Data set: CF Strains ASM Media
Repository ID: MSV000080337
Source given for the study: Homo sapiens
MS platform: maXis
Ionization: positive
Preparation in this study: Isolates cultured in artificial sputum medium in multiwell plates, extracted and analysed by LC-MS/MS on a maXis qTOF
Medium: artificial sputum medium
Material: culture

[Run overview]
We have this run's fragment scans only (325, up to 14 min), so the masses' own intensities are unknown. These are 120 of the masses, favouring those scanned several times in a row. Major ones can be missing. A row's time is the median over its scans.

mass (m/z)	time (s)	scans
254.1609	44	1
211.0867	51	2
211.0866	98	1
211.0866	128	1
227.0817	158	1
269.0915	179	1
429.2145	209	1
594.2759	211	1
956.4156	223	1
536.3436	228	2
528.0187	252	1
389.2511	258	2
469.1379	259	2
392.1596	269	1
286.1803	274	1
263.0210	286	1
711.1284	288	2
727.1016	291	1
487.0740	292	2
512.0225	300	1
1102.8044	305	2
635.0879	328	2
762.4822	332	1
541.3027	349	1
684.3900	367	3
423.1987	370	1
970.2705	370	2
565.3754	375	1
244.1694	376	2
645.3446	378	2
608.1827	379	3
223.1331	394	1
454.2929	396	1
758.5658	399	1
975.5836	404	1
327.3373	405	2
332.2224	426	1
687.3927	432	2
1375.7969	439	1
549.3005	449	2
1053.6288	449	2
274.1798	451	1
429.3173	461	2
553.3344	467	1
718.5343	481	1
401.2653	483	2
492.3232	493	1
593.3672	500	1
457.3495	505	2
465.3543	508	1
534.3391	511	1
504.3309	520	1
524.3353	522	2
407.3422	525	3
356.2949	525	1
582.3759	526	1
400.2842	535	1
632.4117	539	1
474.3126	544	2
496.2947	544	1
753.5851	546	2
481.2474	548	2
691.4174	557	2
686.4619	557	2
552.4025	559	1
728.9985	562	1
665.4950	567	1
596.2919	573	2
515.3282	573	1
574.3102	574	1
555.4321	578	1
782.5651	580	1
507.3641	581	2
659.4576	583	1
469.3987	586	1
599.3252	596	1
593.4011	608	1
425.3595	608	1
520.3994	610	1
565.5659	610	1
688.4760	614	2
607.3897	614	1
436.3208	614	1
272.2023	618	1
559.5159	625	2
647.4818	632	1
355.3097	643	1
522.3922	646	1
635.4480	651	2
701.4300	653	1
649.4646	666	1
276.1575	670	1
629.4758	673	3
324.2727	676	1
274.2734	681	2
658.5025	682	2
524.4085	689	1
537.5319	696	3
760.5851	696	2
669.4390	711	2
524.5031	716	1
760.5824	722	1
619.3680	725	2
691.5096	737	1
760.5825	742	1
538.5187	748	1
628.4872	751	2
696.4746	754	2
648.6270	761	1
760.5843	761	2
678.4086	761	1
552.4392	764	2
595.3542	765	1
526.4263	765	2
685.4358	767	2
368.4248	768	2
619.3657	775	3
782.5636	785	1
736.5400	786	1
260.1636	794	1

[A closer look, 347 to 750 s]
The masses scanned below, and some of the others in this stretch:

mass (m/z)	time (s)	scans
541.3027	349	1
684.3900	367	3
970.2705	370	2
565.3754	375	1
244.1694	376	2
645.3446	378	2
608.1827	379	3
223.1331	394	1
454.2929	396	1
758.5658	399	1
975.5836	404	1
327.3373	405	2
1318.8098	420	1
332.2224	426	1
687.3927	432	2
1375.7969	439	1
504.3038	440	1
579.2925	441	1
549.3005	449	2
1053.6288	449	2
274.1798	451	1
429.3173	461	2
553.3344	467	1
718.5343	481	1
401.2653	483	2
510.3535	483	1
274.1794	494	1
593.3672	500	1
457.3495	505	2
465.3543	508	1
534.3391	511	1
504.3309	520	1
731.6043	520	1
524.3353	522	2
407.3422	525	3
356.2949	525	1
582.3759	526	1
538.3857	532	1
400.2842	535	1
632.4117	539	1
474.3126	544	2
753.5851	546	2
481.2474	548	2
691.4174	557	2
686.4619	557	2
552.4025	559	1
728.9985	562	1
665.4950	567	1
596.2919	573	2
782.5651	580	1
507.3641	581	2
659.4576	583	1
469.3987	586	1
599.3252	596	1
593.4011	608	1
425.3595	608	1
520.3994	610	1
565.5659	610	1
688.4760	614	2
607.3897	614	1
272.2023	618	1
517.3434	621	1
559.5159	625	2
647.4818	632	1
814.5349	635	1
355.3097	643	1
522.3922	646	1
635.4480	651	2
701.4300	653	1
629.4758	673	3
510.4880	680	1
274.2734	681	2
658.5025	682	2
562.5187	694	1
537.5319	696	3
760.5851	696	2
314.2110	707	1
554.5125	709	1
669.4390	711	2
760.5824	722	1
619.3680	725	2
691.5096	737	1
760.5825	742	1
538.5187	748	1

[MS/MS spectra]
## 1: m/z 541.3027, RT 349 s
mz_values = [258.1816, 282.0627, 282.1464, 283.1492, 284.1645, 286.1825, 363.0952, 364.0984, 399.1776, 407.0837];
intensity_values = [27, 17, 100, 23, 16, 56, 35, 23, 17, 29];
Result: Ion formula probably C32H42N2NaO4+. Another ion of the same compound would help confirm this.
Annotated peaks: 286.1825 = C18H24NO2+; 282.1464 = C16H21NNaO2+; 258.1816 = C15H25NNaO+

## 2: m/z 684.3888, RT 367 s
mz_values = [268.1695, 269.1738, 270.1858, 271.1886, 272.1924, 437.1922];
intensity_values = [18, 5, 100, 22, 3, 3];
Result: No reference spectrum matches. Tentative formulas, best first: C35H59NO10P+, score 0.09.

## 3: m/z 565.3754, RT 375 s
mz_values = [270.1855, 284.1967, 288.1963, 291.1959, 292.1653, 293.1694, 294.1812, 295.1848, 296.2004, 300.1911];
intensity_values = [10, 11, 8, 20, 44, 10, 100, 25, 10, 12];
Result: Ion formula probably C36H50N2NaO2+. Another ion of the same compound would help confirm this.
Annotated peaks: 300.1911 = C17H27NNaO2+; 294.1812 = C18H25NNaO+; 292.1653 = C18H23NNaO+; 288.1963 = C18H26NO2+; 284.1967 = C17H27NNaO+; 270.1855 = C18H24NO+

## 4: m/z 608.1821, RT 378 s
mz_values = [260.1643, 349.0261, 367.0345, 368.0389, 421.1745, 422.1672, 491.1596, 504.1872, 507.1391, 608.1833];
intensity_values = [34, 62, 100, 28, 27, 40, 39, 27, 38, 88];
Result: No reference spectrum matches. No confident formula.

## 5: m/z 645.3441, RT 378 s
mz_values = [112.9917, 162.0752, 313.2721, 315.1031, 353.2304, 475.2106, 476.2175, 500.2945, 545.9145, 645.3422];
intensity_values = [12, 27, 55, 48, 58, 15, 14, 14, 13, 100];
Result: The ion is C30H54NaO13+. This scan alone may not settle the call.

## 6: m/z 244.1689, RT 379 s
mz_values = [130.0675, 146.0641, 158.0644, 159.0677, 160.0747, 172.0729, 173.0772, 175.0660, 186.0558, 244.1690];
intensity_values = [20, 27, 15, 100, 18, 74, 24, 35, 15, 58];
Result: Ion C16H22NO+, likely [M+H]+ of C16H21NO; structure open. Some main peaks are unassigned, so the spectrum may be mixed.

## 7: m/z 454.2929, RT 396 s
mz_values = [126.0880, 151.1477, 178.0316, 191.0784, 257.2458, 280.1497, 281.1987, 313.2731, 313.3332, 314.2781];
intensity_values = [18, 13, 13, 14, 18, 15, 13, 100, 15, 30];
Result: LPE 16:0, C21H44NO7P, [M+H]+; lysophosphatidylethanolamine by its class-specific fragments.
Annotated peaks: 313.2731 = C19H37O3+; 257.2458 = C16H33O2+; 151.1477 = C11H19+

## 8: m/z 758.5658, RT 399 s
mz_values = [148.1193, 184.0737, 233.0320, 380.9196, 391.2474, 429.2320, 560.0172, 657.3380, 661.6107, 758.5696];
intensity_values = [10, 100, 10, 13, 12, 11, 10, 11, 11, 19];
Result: Level 3: PC 34:2 | C42H80NO8P | [M+H]+.
Annotated peaks: 758.5696 = precursor; 391.2474 = C23H35O5+; 184.0737 = C5H15NO4P+

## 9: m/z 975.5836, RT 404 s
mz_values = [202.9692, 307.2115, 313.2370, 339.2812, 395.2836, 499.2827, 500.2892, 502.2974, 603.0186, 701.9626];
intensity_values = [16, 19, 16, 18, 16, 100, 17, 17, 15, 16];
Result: Tentatively CCCCCCCC(CC(=O)O)OC(=O)CC(CCCCC)OC1OC(C)C(O)C(O)C1O or a related isomer (C24H44O9, [2M+Na]+). Class: Fatty Acyls. Another ion of the same compound would help confirm this.
Annotated peaks: 307.2115 = C15H31O6+

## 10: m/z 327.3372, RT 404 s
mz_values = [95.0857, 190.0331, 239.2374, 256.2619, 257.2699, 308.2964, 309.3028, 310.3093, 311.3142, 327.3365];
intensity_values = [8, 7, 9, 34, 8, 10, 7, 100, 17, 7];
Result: Ion C20H43N2O+, likely [M+H]+ of C20H42N2O; structure open. Class: Fatty Acyls.
Annotated peaks: 327.3365 = precursor; 310.3093 = C20H40NO+; 256.2619 = C16H34NO+; 239.2374 = C16H31O+; 95.0857 = C7H11+
Chance of each structure for C20H42N2O [M+H]+: palmitoylputrescine, CCCCCCCCCCCCCCCC(=O)NCCCCN, p=18%; N-(2-aminoethyl)octadecanamide, CCCCCCCCCCCCCCCCCC(=O)NCCN, p=11%; 4-amino-N-hexadecylbutanamide, CCCCCCCCCCCCCCCCNC(=O)CCCN, p=4%; something else, p=67%

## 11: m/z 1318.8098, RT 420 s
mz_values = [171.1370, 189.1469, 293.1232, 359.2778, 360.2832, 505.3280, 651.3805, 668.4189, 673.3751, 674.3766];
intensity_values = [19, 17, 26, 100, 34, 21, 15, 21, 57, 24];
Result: Ion C64H120NO26+, likely [2M+NH4]+ of C32H58O13; structure open. Another ion of the same compound would help confirm this.
Annotated peaks: 505.3280 = C33H45O4+; 359.2778 = C20H39O5+; 293.1232 = C12H21O8+; 171.1370 = C10H19O2+

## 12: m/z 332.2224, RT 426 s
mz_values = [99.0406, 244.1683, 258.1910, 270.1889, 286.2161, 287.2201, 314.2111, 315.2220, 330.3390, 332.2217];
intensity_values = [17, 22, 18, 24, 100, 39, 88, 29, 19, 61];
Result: The ion is C20H30NO3+. Some main peaks are unassigned, so the spectrum may be mixed.

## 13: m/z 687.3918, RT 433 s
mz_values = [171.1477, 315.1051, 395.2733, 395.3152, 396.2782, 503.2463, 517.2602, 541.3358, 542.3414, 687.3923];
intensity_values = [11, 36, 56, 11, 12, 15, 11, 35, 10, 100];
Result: Ion formula probably C33H60NaO13+.

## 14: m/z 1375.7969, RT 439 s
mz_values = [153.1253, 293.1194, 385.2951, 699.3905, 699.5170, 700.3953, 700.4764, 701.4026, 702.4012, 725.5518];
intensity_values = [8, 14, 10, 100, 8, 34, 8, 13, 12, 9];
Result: The ion is C68H120NaO26+. Another ion of the same compound would help confirm this. Some main peaks are unassigned, so the spectrum may be mixed.

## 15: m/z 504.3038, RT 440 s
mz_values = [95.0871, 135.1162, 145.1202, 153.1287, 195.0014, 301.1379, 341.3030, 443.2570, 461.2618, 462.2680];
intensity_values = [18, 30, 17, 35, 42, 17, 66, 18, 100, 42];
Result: A weak lead: LPE 18:0, C23H48NO7P, [M+Na]+.
Annotated peaks: 461.2618 = C21H43NaO7P+; 443.2570 = C21H41NaO6P+; 341.3030 = C21H41O3+; 195.0014 = C3H9NaO6P+; 153.1287 = C10H17O+; 135.1162 = C10H15+

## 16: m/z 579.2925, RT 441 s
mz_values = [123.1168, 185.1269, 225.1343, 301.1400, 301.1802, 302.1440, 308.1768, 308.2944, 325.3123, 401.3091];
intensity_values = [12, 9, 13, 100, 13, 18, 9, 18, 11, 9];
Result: Ion formula probably C32H44NaO8+.
Annotated peaks: 301.1802 = C19H25O3+; 301.1400 = C16H22NaO4+; 225.1343 = C9H21O6+; 123.1168 = C9H15+

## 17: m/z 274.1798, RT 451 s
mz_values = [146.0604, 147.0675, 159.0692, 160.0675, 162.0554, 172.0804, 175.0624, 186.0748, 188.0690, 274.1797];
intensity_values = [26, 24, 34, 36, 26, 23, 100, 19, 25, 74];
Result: Ion C17H24NO2+, likely [M+H]+ of C17H23NO2; structure open.
Annotated peaks: 274.1797 = precursor; 188.0690 = C11H10NO2+; 162.0554 = C9H8NO2+; 146.0604 = C9H8NO+
Chance of each structure for C17H23NO2 [M+H]+: 3-hydroxy-2-octyl-1H-quinolin-4-one, CCCCCCCCc1nc2ccccc2c(O)c1O (in silico), p=5%; 2-heptyl-1-methoxy-4(1H)-quinolinone, CCCCCCCc1cc(=O)c2ccccc2n1OC, p=5%; 1-hydroxy-2-octylquinolin-4-one, CCCCCCCCc1cc(=O)c2ccccc2n1O, p=4%; something else, p=86%

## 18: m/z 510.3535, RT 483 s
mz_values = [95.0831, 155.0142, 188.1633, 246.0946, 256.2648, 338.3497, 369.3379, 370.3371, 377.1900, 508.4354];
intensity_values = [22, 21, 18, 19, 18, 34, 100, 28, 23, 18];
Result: LPE 20:0, C25H52NO7P, [M+H]+; lysophosphatidylethanolamine by its class-specific fragments.
Annotated peaks: 369.3379 = C23H45O3+; 256.2648 = C16H34NO+; 188.1633 = C10H22NO2+

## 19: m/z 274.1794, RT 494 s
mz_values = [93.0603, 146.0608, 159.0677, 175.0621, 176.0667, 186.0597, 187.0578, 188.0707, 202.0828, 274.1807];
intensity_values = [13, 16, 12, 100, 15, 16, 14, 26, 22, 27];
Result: Ion C17H24NO2+, likely [M+H]+ of C17H23NO2; structure open.
Annotated peaks: 274.1807 = precursor; 188.0707 = C11H10NO2+; 146.0608 = C9H8NO+
Chance of each structure for C17H23NO2 [M+H]+: 1-hydroxy-2-octylquinolin-4-one, CCCCCCCCc1cc(=O)c2ccccc2n1O, p=7%; 3-hydroxy-2-octyl-1H-quinolin-4-one, CCCCCCCCc1nc2ccccc2c(O)c1O (in silico), p=5%; something else, p=88%

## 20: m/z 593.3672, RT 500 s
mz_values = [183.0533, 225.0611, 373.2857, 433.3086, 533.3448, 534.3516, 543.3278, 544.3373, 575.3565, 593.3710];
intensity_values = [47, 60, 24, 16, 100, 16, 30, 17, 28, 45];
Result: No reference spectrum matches. No confident formula. Mass differences fit H2O to 575.3565, C2H4O2 to 533.3448.

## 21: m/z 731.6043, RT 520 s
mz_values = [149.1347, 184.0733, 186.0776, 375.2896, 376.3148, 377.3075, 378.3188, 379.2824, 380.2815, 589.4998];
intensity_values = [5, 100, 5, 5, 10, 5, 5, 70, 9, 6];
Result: [M+H]+ of SM 36:1;O2, C41H83N2O6P (rule-based lipid annotation).
Annotated peaks: 589.4998 = C34H70O5P+; 184.0733 = C5H15NO4P+

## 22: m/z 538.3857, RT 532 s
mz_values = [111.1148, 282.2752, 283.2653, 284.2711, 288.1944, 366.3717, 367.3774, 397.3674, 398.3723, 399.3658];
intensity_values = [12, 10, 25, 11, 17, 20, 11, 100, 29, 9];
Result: Fragments are those of a lysophosphatidylethanolamine. Mass fits LPE 22:0, C27H56NO7P, as [M+H]+.
Annotated peaks: 397.3674 = C25H49O3+; 366.3717 = C24H48NO+; 288.1944 = C18H26NO2+; 283.2653 = C18H35O2+

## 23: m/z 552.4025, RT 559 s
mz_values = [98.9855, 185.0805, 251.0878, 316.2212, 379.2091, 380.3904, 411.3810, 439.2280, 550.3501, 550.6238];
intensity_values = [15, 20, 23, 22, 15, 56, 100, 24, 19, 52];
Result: Lipid: LPE 23:0 (C28H58NO7P, [M+H]+).
Annotated peaks: 411.3810 = C26H51O3+; 380.3904 = C25H50NO+; 185.0805 = C9H13O4+; 98.9855 = H4O4P+

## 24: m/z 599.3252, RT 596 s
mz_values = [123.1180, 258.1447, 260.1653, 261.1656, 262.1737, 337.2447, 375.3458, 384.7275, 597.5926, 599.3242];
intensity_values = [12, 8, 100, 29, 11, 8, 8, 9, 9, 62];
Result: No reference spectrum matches. No confident formula. Small ions: 123.1180 C9H15+.

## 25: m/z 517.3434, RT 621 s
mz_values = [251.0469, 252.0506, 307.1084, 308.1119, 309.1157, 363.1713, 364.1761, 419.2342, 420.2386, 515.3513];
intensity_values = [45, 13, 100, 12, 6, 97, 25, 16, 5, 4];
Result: Ion C31H50O4P+, likely [M+H]+ of C31H49O4P; structure open. Class: Organic phosphoric acids and derivatives.
Annotated peaks: 419.2342 = C24H36O4P+; 363.1713 = C20H28O4P+; 307.1084 = C16H20O4P+; 251.0469 = C12H12O4P+
Chance of each structure for C31H49O4P [M+H]+: CC(C)OP(=O)(Oc1ccc(C(C)(C)C)cc1C(C)(C)C)Oc1ccc(C(C)(C)C)cc1C(C)(C)C (in silico), p=14%; CCCOP(=O)(Oc1ccc(C(C)(C)C)cc1C(C)(C)C)Oc1ccc(C(C)(C)C)cc1C(C)(C)C (in silico), p=6%; something else, p=80%

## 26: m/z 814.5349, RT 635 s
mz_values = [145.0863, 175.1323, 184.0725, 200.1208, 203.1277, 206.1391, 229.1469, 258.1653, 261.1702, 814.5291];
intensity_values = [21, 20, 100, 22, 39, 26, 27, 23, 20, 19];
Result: Precursor ion composition C47H77NO8P+; no structure assigned.
Annotated peaks: 814.5291 = precursor; 261.1702 = C13H25O5+; 206.1391 = C9H20NO4+; 203.1277 = C10H19O4+; 184.0725 = C5H15NO4P+; 175.1323 = C9H19O3+; 145.0863 = C7H13O3+

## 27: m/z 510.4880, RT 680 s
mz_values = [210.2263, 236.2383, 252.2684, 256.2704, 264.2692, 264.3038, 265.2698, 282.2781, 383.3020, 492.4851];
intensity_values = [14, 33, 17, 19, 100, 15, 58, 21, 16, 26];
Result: [M+H]+ of Cer 32:1;O2, C32H63NO3 (rule-based lipid annotation). Sum composition; the individual chains are not resolved.
Annotated peaks: 282.2781 = C18H36NO+; 264.2692 = C18H34N+; 252.2684 = C17H34N+; 236.2383 = C16H30N+

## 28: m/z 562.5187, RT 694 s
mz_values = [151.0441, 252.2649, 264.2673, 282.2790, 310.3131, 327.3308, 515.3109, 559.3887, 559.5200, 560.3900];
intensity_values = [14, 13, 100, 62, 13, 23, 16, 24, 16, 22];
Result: The fragments point to ceramide: Cer 18:1;O2/18:2, C36H67NO3, [M+H]+. Double-bond positions are not determined.
Annotated peaks: 310.3131 = C20H40NO+; 282.2790 = C18H36NO+; 264.2673 = C18H34N+

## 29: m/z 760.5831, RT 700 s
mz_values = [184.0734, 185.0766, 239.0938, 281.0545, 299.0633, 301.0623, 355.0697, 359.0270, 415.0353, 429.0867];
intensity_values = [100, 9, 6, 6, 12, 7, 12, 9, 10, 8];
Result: PC 34:1, C42H82NO8P, [M+H]+; phosphatidylcholine by its class-specific fragments.
Annotated peaks: 184.0734 = C5H15NO4P+

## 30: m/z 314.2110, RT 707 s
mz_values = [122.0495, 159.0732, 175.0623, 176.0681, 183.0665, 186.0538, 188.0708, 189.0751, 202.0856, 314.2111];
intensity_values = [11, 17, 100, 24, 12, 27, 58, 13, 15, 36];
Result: Ion C20H28NO2+, likely [M+H]+ of C20H27NO2; structure open. Class: Quinolines and derivatives.
Annotated peaks: 314.2111 = precursor; 202.0856 = C12H12NO2+; 188.0708 = C11H10NO2+; 186.0538 = C11H8NO2+
Chance of each structure for C20H27NO2 [M+H]+: 1-hydroxy-2-[(Z)-undec-4-enyl]quinolin-4-one, CCCCCCC=CCCCc1cc(=O)c2ccccc2n1O, p=37%; 2-((Z)-undec-4'-enyl)-4-hydroxyquinoline N-oxide, CCCCCCC=CCCCc1cc(O)c2ccccc2[n+]1[O-], p=4%; something else, p=59%

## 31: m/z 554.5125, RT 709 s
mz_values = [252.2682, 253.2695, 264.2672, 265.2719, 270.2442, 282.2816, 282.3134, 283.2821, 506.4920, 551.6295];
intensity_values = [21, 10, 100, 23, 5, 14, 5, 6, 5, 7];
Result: Ion C34H68NO4+, likely [M+H]+ of C34H67NO4; structure open.
Annotated peaks: 506.4920 = C33H64NO2+; 282.3134 = C19H40N+; 282.2816 = C18H36NO+; 270.2442 = C16H32NO2+; 264.2672 = C18H34N+; 252.2682 = C17H34N+

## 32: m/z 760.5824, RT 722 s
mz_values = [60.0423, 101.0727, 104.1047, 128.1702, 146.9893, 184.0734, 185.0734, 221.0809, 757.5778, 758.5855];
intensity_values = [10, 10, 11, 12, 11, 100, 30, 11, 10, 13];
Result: PC 34:1, C42H82NO8P, [M+H]+; phosphatidylcholine by its class-specific fragments.
Annotated peaks: 221.0809 = C12H13O4+; 184.0734 = C5H15NO4P+

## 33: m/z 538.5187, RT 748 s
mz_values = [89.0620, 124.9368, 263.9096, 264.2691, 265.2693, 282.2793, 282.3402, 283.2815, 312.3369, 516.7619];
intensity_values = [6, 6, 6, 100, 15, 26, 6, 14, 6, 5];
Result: The fragments point to ceramide: Cer 18:1;O2/16:0, C34H67NO3, [M+H]+. Double-bond positions are not determined.
Annotated peaks: 282.2793 = C18H36NO+; 264.2691 = C18H34N+

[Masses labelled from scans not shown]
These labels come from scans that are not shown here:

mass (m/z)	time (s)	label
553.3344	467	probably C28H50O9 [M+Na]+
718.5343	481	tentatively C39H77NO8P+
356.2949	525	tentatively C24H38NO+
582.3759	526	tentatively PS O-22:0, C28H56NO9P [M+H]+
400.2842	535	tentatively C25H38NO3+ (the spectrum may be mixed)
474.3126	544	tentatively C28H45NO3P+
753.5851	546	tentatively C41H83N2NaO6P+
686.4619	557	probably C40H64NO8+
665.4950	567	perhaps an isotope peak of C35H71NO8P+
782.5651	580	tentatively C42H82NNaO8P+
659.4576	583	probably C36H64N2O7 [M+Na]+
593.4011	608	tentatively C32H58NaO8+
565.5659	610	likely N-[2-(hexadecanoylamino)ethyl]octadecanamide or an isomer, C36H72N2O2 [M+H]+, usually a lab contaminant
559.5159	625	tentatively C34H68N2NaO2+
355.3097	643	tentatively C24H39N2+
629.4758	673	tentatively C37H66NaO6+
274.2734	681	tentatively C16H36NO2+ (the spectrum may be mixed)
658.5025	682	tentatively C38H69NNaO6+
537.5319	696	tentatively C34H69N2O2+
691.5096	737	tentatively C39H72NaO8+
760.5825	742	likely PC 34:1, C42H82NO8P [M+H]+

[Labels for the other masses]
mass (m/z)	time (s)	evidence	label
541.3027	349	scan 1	tentatively C32H42N2NaO4+
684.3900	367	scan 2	unknown
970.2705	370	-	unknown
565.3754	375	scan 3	tentatively C36H50N2NaO2+
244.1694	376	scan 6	probably C16H21NO [M+H]+ (the spectrum may be mixed)
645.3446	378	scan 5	probably C30H54NaO13+
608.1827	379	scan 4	unknown
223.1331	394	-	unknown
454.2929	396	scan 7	LPE 16:0, C21H44NO7P [M+H]+
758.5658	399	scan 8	PC 34:2, C42H80NO8P [M+H]+
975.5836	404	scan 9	tentatively CCCCCCCC(CC(=O)O)OC(=O)CC(CCCCC)OC1OC(C)C(O)C(O)C1O or an isomer, C24H44O9 [2M+Na]+
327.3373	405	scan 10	probably C20H42N2O [M+H]+
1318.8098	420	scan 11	probably C32H58O13 [2M+NH4]+
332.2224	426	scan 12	probably C20H30NO3+ (the spectrum may be mixed)
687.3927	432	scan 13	tentatively C33H60NaO13+
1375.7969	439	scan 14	probably C68H120NaO26+ (the spectrum may be mixed)
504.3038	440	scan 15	tentatively LPE 18:0, C23H48NO7P [M+Na]+
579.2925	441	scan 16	tentatively C32H44NaO8+
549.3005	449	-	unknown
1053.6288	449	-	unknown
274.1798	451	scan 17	probably C17H23NO2 [M+H]+
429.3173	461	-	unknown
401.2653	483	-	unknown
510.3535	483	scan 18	LPE 20:0, C25H52NO7P [M+H]+
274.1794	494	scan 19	probably C17H23NO2 [M+H]+
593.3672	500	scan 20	unknown
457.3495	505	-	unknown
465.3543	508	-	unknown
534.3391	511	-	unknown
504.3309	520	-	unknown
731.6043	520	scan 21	SM 36:1;O2, C41H83N2O6P [M+H]+
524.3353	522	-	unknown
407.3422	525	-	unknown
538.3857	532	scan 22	LPE 22:0, C27H56NO7P [M+H]+
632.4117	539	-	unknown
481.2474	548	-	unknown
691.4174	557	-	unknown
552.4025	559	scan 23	LPE 23:0, C28H58NO7P [M+H]+
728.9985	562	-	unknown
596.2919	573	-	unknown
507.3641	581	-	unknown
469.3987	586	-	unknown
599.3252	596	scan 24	unknown
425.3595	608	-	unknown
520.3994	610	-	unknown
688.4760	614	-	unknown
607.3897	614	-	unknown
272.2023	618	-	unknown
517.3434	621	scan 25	probably C31H49O4P [M+H]+
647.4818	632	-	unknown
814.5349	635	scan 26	C47H77NO8P+
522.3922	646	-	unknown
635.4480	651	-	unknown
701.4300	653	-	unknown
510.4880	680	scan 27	Cer 32:1;O2, C32H63NO3 [M+H]+
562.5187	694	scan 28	Cer 18:1;O2/18:2, C36H67NO3 [M+H]+
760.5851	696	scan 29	PC 34:1, C42H82NO8P [M+H]+
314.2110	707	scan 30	probably C20H27NO2 [M+H]+
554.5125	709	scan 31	probably C34H67NO4 [M+H]+
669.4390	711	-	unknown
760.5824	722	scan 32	PC 34:1, C42H82NO8P [M+H]+
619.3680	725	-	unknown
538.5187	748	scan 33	Cer 18:1;O2/16:0, C34H67NO3 [M+H]+